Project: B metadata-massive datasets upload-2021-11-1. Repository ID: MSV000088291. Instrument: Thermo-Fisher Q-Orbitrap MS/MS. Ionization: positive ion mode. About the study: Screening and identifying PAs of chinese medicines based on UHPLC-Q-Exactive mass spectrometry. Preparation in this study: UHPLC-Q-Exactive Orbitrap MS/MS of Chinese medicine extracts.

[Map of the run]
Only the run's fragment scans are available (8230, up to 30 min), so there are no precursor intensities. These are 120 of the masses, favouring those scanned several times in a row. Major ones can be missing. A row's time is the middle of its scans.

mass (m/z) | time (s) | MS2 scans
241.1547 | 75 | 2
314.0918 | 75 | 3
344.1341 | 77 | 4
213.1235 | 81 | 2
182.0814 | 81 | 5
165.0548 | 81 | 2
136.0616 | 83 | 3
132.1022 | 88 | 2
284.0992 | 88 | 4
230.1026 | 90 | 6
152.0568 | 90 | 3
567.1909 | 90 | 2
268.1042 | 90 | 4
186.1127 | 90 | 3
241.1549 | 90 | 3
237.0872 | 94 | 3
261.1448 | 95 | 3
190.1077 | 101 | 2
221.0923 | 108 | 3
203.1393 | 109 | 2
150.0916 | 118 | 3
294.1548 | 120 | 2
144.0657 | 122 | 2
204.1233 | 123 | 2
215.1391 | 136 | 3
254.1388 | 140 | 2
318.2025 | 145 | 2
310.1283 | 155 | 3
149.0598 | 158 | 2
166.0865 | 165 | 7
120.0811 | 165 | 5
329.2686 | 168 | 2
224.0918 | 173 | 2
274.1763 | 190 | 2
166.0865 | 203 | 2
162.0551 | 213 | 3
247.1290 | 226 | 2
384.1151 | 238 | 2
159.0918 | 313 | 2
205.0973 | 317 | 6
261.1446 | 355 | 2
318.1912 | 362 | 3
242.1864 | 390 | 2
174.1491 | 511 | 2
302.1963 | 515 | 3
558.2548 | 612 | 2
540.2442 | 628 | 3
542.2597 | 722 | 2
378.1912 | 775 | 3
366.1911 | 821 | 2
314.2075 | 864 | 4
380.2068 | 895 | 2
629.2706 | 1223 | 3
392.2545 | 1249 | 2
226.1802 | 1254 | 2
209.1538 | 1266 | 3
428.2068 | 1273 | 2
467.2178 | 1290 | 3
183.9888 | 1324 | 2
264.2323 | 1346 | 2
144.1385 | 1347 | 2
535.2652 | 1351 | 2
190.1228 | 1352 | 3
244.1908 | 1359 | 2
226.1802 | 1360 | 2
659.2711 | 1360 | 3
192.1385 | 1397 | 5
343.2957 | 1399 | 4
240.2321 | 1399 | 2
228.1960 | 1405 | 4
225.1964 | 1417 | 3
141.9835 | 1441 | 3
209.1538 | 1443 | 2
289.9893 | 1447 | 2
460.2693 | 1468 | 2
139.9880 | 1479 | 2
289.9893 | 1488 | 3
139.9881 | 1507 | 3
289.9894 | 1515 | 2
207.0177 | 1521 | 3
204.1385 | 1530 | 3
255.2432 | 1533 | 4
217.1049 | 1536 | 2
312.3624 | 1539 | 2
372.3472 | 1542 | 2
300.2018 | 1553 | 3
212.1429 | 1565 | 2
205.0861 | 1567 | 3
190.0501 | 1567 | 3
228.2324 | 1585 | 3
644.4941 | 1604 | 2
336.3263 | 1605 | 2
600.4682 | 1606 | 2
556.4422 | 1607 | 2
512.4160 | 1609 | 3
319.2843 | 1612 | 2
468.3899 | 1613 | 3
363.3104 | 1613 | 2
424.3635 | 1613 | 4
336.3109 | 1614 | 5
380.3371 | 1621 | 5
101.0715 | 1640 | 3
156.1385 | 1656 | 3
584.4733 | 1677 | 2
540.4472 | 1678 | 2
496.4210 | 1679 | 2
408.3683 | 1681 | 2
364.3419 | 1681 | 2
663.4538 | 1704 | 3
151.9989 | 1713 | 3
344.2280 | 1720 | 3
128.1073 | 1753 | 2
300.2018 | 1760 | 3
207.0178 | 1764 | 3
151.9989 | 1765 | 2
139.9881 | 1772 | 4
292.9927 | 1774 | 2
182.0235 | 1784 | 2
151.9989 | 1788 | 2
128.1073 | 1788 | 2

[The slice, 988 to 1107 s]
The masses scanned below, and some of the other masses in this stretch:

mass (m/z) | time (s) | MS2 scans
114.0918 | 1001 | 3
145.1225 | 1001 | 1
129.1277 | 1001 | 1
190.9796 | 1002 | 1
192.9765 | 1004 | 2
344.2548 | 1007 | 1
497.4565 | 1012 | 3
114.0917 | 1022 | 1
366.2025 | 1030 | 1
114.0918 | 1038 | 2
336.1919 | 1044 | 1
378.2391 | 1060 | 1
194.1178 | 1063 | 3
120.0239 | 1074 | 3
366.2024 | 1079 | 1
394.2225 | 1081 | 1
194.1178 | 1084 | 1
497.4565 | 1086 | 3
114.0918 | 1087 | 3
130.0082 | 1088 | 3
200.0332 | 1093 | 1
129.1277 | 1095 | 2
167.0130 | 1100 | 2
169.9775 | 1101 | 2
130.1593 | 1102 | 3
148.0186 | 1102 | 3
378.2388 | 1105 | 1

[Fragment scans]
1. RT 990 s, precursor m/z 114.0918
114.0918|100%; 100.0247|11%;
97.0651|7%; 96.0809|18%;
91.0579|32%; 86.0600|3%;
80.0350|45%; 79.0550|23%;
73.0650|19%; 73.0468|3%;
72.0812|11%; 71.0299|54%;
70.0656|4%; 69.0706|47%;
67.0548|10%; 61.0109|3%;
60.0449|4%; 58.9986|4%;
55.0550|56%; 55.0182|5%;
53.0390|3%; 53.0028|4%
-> Ion formula C6H12NO+; adduct and structure open. Confidence 0.99.
Assigned peaks: 114.0918 C6H12NO+ (precursor); 97.0651 C6H9O+ loss of NH3; 96.0809 C6H10N+ loss of H2O; 86.0600 C4H8NO+ loss of C2H4; 79.0550 C6H7+ loss of H2O + NH3; 73.0650 C4H9O+ loss of C2H3N; 72.0812 C4H10N+ loss of C2H2O; 70.0656 C4H8N+ loss of C2H4O; 69.0706 C5H9+ loss of CH3NO; 67.0548 C5H7+ loss of CH5NO; 60.0449 C2H6NO+ loss of C4H6; 55.0550 C4H7+ loss of C2H5NO; 55.0182 C3H3O+ loss of C3H9N; 53.0390 C4H5+ loss of C2H7NO; 53.0028 C3HO+

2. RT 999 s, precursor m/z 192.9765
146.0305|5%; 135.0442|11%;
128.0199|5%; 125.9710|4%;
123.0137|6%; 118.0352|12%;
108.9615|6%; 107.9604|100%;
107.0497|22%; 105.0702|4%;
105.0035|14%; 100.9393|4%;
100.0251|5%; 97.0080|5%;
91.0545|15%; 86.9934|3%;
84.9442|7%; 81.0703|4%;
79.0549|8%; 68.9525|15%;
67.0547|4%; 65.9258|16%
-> Unassigned.

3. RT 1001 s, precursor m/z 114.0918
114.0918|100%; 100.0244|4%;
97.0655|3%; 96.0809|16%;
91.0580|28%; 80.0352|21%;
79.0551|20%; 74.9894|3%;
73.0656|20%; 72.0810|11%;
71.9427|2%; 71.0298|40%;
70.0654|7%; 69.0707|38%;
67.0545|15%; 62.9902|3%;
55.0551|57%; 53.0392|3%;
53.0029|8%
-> Ion formula C6H12NO+; adduct and structure open. Confidence 0.99.
Assigned peaks: 114.0918 C6H12NO+ (precursor); 97.0655 C6H9O+ loss of NH3; 96.0809 C6H10N+ loss of H2O; 79.0551 C6H7+ loss of H2O + NH3; 73.0656 C4H9O+ loss of C2H3N; 72.0810 C4H10N+ loss of C2H2O; 70.0654 C4H8N+ loss of C2H4O; 69.0707 C5H9+ loss of CH3NO; 67.0545 C5H7+ loss of CH5NO; 55.0551 C4H7+ loss of C2H5NO; 53.0392 C4H5+ loss of C2H7NO; 53.0029 C3HO+

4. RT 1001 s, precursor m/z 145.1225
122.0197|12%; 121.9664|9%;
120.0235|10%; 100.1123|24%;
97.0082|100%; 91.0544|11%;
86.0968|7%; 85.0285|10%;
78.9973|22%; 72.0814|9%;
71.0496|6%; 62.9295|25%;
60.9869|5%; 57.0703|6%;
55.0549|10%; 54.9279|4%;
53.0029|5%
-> Likely formula C8H16O2 ([M+H]+, ion C8H17O2+). Some main peaks are unassigned, so the spectrum may be mixed.

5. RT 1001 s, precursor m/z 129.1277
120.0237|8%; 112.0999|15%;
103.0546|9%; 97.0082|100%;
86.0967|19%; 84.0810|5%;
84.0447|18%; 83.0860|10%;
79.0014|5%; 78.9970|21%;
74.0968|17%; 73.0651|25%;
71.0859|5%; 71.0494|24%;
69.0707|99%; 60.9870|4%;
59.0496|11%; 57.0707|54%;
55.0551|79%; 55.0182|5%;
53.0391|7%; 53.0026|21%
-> Neutral losses: C4H8 to 73.0651. By mass alone: 86.0967 C5H12N+, 83.0860 C6H11+, 74.0968 C4H12N+, 73.0651 C4H9O+, 71.0494 C4H7O+, 59.0496 C3H7O+.

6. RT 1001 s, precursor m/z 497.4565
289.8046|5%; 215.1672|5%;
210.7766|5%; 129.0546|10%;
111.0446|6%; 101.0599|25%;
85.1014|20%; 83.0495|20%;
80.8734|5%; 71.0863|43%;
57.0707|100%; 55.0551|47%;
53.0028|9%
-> Ion formula probably C31H61O4+. Confidence 0.81. Class: Fatty Acyls.
Assigned peaks: 129.0546 C6H9O3+; 111.0446 C6H7O2+; 101.0599 C5H9O2+; 85.1014 C6H13+; 83.0495 C5H7O+; 71.0863 C5H11+; 57.0707 C4H9+; 55.0551 C4H7+; 53.0028 C3HO+

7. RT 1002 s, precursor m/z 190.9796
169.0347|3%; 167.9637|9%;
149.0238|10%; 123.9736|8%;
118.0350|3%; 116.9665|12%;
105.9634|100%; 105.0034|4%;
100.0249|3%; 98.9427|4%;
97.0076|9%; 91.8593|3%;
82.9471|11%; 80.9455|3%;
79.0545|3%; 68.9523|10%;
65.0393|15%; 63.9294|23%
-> Probably not a sample metabolite as such: calcium adduct ion, CaC3H7N2O3S+. Confidence 0.53.

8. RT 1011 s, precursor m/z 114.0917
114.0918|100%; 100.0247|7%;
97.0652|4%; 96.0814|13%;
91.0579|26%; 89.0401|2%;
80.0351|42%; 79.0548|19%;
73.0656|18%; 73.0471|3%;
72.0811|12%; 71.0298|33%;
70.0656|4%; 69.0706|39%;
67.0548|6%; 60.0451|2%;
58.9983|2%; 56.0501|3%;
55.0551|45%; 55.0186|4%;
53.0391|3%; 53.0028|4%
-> Ion formula C6H12NO+; adduct and structure open. Confidence 0.99.
Assigned peaks: 114.0918 C6H12NO+ (precursor); 97.0652 C6H9O+ loss of NH3; 96.0814 C6H10N+ loss of H2O; 79.0548 C6H7+ loss of H2O + NH3; 73.0656 C4H9O+ loss of C2H3N; 72.0811 C4H10N+ loss of C2H2O; 70.0656 C4H8N+ loss of C2H4O; 69.0706 C5H9+ loss of CH3NO; 67.0548 C5H7+ loss of CH5NO; 60.0451 C2H6NO+ loss of C4H6; 56.0501 C3H6N+ loss of C3H6O; 55.0551 C4H7+ loss of C2H5NO; 55.0186 C3H3O+ loss of C3H9N; 53.0391 C4H5+ loss of C2H7NO; 53.0028 C3HO+

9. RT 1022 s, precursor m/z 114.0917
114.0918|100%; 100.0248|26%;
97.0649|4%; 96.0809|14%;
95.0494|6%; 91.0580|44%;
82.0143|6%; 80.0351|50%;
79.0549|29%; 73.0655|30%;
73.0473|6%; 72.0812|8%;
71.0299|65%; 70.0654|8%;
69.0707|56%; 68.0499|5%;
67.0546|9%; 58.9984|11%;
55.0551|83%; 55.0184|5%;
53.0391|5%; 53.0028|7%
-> Ion formula C6H12NO+; adduct and structure open. Confidence 0.99.
Assigned peaks: 114.0918 C6H12NO+ (precursor); 97.0649 C6H9O+ loss of NH3; 96.0809 C6H10N+ loss of H2O; 79.0549 C6H7+ loss of H2O + NH3; 73.0655 C4H9O+ loss of C2H3N; 72.0812 C4H10N+ loss of C2H2O; 70.0654 C4H8N+ loss of C2H4O; 69.0707 C5H9+ loss of CH3NO; 68.0499 C4H6N+ loss of C2H6O; 67.0546 C5H7+ loss of CH5NO; 55.0551 C4H7+ loss of C2H5NO; 55.0184 C3H3O+ loss of C3H9N; 53.0391 C4H5+ loss of C2H7NO; 53.0028 C3HO+

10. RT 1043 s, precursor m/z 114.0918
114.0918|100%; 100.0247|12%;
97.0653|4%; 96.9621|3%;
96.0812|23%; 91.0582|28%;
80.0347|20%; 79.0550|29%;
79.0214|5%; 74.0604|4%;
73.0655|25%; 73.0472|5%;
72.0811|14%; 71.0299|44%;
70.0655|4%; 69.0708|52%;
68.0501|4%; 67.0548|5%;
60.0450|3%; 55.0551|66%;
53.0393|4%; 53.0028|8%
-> Ion formula C6H12NO+; adduct and structure open. Confidence 0.99.
Assigned peaks: 114.0918 C6H12NO+ (precursor); 97.0653 C6H9O+ loss of NH3; 96.0812 C6H10N+ loss of H2O; 79.0550 C6H7+ loss of H2O + NH3; 74.0604 C3H8NO+ loss of C3H4; 73.0655 C4H9O+ loss of C2H3N; 72.0811 C4H10N+ loss of C2H2O; 70.0655 C4H8N+ loss of C2H4O; 69.0708 C5H9+ loss of CH3NO; 68.0501 C4H6N+ loss of C2H6O; 67.0548 C5H7+ loss of CH5NO; 60.0450 C2H6NO+ loss of C4H6; 55.0551 C4H7+ loss of C2H5NO; 53.0393 C4H5+ loss of C2H7NO; 53.0028 C3HO+

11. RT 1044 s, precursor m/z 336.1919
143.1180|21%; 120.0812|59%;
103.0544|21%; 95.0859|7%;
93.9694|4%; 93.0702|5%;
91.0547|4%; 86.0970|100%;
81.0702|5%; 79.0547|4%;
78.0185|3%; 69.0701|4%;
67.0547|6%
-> Likely formula C17H25N3O4 ([M+H]+, ion C17H26N3O4+). Confidence 0.94.
Assigned peaks: 143.1180 C7H15N2O+; 120.0812 C8H10N+; 103.0544 C8H7+; 95.0859 C7H11+; 93.0702 C7H9+; 91.0547 C7H7+; 86.0970 C5H12N+; 81.0702 C6H9+; 79.0547 C6H7+; 67.0547 C5H7+

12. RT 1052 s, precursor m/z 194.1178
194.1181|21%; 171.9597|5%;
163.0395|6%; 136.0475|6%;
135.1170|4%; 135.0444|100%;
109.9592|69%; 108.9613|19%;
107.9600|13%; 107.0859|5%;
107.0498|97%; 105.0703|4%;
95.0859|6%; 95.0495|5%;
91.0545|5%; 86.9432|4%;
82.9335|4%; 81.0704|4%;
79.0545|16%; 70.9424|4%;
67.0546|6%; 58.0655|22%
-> Likely formula C11H15NO2 ([M+H]+, ion C11H16NO2+). Confidence 0.93.
Assigned peaks: 194.1181 C11H16NO2+ (precursor); 135.0444 C8H7O2+ loss of C3H9N; 107.0859 C8H11+ loss of C3H5NO2; 107.0498 C7H7O+ loss of C4H9NO; 105.0703 C8H9+ loss of C3H7NO2; 95.0859 C7H11+ loss of C4H5NO2; 95.0495 C6H7O+ loss of C5H9NO; 91.0545 C7H7+; 79.0545 C6H7+; 67.0546 C5H7+; 58.0655 C3H8N+

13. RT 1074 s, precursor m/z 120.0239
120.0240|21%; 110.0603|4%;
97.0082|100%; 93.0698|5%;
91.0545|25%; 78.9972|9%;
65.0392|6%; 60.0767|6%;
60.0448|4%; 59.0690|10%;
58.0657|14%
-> Not annotated.

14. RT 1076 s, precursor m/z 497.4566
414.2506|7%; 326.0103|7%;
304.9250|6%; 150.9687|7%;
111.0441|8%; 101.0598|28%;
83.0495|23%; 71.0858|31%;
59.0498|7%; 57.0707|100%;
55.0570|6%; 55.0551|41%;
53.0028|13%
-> Ion formula probably C31H61O4+. Confidence 0.81. Class: Fatty Acyls.
Assigned peaks: 111.0441 C6H7O2+; 101.0598 C5H9O2+; 83.0495 C5H7O+; 71.0858 C5H11+; 59.0498 C3H7O+; 57.0707 C4H9+; 55.0551 C4H7+; 53.0028 C3HO+

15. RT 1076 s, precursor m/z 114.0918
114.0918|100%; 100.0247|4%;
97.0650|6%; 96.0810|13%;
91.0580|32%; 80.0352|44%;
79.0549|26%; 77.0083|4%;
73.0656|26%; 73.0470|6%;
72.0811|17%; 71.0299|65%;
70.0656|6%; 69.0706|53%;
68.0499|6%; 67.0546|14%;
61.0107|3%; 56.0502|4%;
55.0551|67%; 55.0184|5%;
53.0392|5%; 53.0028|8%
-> Ion formula C6H12NO+; adduct and structure open. Confidence 0.99.
Assigned peaks: 114.0918 C6H12NO+ (precursor); 97.0650 C6H9O+ loss of NH3; 96.0810 C6H10N+ loss of H2O; 79.0549 C6H7+ loss of H2O + NH3; 73.0656 C4H9O+ loss of C2H3N; 72.0811 C4H10N+ loss of C2H2O; 70.0656 C4H8N+ loss of C2H4O; 69.0706 C5H9+ loss of CH3NO; 68.0499 C4H6N+ loss of C2H6O; 67.0546 C5H7+ loss of CH5NO; 56.0502 C3H6N+ loss of C3H6O; 55.0551 C4H7+ loss of C2H5NO; 55.0184 C3H3O+ loss of C3H9N; 53.0392 C4H5+ loss of C2H7NO; 53.0028 C3HO+

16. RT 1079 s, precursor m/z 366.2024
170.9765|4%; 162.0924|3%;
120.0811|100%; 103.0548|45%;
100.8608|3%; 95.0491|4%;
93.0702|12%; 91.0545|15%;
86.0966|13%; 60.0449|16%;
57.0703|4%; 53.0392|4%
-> Likely formula C18H27N3O5 ([M+H]+, ion C18H28N3O5+). Confidence 1.00. Class: Polypeptides.
Structure candidates for C18H27N3O5 [M+H]+, most likely first: Phe-Ser-Leu, CC(C)CC(NC(=O)C(CO)NC(=O)C(N)Cc1ccccc1)C(=O)O: 0.19; Phe-Ser-Ile, CCC(C)C(NC(=O)C(CO)NC(=O)C(N)Cc1ccccc1)C(=O)O: 0.08; none of these: 0.73
Assigned peaks: 120.0811 C8H10N+; 103.0548 C8H7+; 93.0702 C7H9+; 91.0545 C7H7+; 86.0966 C5H12N+; 60.0449 C2H6NO+

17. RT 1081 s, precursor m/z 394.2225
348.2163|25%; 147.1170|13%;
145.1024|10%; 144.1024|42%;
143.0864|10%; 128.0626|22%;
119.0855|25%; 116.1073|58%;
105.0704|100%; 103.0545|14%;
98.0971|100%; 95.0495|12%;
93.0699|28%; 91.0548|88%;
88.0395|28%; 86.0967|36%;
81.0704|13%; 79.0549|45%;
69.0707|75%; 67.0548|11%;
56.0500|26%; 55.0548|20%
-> Likely formula C21H31NO6 ([M+H]+, ion C21H32NO6+). Confidence 0.88. Class: Prenol lipids.
Assigned peaks: 147.1170 C11H15+; 145.1024 C11H13+; 144.1024 C7H14NO2+; 143.0864 C11H11+; 128.0626 C10H8+•; 119.0855 C9H11+; 116.1073 C6H14NO+; 105.0704 C8H9+; 103.0545 C8H7+; 98.0971 C6H12N+; 95.0495 C6H7O+; 93.0699 C7H9+; 91.0548 C7H7+; 88.0395 C3H6NO2+; 86.0967 C5H12N+; 81.0704 C6H9+; 79.0549 C6H7+; 69.0707 C5H9+; 67.0548 C5H7+; 56.0500 C3H6N+; 55.0548 C4H7+

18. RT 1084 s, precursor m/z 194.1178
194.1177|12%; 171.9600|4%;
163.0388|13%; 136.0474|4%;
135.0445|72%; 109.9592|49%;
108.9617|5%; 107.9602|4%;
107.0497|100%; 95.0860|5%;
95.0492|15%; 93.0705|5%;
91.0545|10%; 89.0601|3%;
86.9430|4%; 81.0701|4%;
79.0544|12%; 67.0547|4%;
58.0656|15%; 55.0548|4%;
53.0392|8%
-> Likely formula C11H15NO2 ([M+H]+, ion C11H16NO2+). Confidence 0.96.
Assigned peaks: 194.1177 C11H16NO2+ (precursor); 135.0445 C8H7O2+ loss of C3H9N; 107.0497 C7H7O+ loss of C4H9NO; 95.0860 C7H11+ loss of C4H5NO2; 95.0492 C6H7O+ loss of C5H9NO; 93.0705 C7H9+; 91.0545 C7H7+; 81.0701 C6H9+; 79.0544 C6H7+; 67.0547 C5H7+; 58.0656 C3H8N+; 53.0392 C4H5+

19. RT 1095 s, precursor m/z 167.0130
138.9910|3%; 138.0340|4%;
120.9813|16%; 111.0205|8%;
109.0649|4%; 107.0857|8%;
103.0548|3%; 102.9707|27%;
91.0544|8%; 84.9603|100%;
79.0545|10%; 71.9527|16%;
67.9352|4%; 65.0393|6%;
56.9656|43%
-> Probably not a sample metabolite as such: calcium adduct ion, CaC5H7N2O2+. Confidence 0.75.

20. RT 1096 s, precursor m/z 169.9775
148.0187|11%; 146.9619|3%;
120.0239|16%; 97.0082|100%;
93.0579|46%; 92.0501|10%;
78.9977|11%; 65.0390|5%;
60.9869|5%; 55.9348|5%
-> Not annotated.

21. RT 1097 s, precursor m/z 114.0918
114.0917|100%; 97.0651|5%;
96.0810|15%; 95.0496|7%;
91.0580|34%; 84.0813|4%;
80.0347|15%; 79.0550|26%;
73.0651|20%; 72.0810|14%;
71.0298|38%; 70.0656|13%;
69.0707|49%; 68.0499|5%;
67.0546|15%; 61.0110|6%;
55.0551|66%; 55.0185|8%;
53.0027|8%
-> Ion formula C6H12NO+; adduct and structure open. Confidence 0.99.
Assigned peaks: 114.0917 C6H12NO+ (precursor); 97.0651 C6H9O+ loss of NH3; 96.0810 C6H10N+ loss of H2O; 84.0813 C5H10N+ loss of CH2O; 79.0550 C6H7+ loss of H2O + NH3; 73.0651 C4H9O+ loss of C2H3N; 72.0810 C4H10N+ loss of C2H2O; 70.0656 C4H8N+ loss of C2H4O; 69.0707 C5H9+ loss of CH3NO; 68.0499 C4H6N+ loss of C2H6O; 67.0546 C5H7+ loss of CH5NO; 55.0551 C4H7+ loss of C2H5NO; 55.0185 C3H3O+ loss of C3H9N; 53.0027 C3HO+

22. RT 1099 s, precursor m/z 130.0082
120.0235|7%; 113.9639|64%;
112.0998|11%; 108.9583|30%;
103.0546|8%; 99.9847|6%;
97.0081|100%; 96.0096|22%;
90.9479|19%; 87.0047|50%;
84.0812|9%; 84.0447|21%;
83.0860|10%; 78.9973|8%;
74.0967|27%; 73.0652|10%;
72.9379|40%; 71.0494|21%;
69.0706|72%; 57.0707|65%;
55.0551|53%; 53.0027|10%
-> Unknown.

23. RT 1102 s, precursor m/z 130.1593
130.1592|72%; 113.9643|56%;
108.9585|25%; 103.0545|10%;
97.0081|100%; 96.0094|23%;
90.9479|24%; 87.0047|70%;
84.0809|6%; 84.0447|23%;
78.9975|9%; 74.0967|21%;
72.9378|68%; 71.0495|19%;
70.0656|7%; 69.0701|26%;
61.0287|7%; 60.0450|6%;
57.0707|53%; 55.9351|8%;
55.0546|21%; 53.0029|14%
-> Ion formula probably C8H20N+. The call may need more than this one scan. Some main peaks are unassigned, so the spectrum may be mixed.

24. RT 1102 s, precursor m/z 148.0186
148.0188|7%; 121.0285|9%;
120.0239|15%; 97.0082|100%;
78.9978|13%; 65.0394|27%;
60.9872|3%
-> Ion formula probably C11H2N+. Possibly formed in the source.

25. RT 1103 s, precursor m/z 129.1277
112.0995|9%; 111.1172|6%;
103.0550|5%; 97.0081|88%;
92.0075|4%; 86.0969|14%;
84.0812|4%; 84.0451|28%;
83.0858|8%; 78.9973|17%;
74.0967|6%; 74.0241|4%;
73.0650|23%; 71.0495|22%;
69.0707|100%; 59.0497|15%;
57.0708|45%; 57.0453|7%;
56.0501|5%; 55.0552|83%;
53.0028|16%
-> Neutral losses: C4H8 to 73.0650. By mass alone: 111.1172 C8H15+, 86.0969 C5H12N+, 83.0858 C6H11+, 74.0967 C4H12N+, 73.0650 C4H9O+, 71.0495 C4H7O+, 59.0497 C3H7O+, 57.0453 C2H5N2+.

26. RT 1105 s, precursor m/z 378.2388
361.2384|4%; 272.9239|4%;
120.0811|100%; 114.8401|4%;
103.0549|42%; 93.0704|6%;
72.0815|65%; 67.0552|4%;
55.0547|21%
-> Likely formula C20H31N3O4 ([M+H]+, ion C20H32N3O4+). Confidence 0.99.
Structure candidates for C20H31N3O4 [M+H]+, most likely first: Phe-Val-Leu, CC(C)CC(NC(=O)C(NC(=O)C(N)Cc1ccccc1)C(C)C)C(=O)O: 0.16; Phe-Val-Ile, CCC(C)C(NC(=O)C(NC(=O)C(N)Cc1ccccc1)C(C)C)C(=O)O: 0.05; Val-Phe-Leu, CC(C)CC(NC(=O)C(Cc1ccccc1)NC(=O)C(N)C(C)C)C(=O)O: 0.03; Val-Phe-Ile, CCC(C)C(NC(=O)C(Cc1ccccc1)NC(=O)C(N)C(C)C)C(=O)O: 0.03; none of these: 0.73
Assigned peaks: 120.0811 C8H10N+; 103.0549 C8H7+; 93.0704 C7H9+; 72.0815 C4H10N+; 55.0547 C4H7+

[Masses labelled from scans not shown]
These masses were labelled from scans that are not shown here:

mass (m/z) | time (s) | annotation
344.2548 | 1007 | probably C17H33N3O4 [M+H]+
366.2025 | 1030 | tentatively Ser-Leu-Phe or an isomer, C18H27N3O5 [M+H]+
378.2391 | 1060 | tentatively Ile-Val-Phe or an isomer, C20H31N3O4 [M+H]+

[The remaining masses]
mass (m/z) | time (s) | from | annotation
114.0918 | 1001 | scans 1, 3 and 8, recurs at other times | C6H12NO+ (perhaps background, or a peak's tail)
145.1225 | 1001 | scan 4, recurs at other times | probably C8H16O2 [M+H]+ (the spectrum may be mixed) (perhaps background, or a peak's tail)
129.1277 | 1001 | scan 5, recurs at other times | unassigned (perhaps background, or a peak's tail)
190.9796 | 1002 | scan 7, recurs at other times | probably a calcium adduct ion (perhaps background, or a peak's tail)
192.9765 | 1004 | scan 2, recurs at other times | unassigned (perhaps background, or a peak's tail)
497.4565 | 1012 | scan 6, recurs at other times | tentatively C31H61O4+ (perhaps background, or a peak's tail)
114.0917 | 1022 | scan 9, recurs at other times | C6H12NO+ (perhaps background, or a peak's tail)
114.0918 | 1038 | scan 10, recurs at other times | C6H12NO+ (perhaps background, or a peak's tail)
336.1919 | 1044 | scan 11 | probably C17H25N3O4 [M+H]+
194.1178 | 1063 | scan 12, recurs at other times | probably C11H15NO2 [M+H]+ (perhaps background, or a peak's tail)
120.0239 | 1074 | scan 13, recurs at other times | unassigned (perhaps background, or a peak's tail)
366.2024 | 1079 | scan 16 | probably C18H27N3O5 [M+H]+
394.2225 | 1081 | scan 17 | probably C21H31NO6 [M+H]+
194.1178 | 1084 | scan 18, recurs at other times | probably C11H15NO2 [M+H]+ (perhaps background, or a peak's tail)
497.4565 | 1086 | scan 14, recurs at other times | tentatively C31H61O4+ (perhaps background, or a peak's tail)
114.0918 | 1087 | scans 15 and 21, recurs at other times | C6H12NO+ (perhaps background, or a peak's tail)
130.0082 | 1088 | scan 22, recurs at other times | unassigned (perhaps background, or a peak's tail)
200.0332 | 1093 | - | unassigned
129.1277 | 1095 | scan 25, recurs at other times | unassigned (perhaps background, or a peak's tail)
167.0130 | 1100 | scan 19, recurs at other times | probably a calcium adduct ion (perhaps background, or a peak's tail)
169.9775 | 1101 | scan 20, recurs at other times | unassigned (perhaps background, or a peak's tail)
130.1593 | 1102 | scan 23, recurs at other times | tentatively C8H20N+ (the spectrum may be mixed) (perhaps background, or a peak's tail)
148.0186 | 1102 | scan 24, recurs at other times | tentatively C11H2N+ (perhaps background, or a peak's tail)
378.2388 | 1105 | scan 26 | probably C20H31N3O4 [M+H]+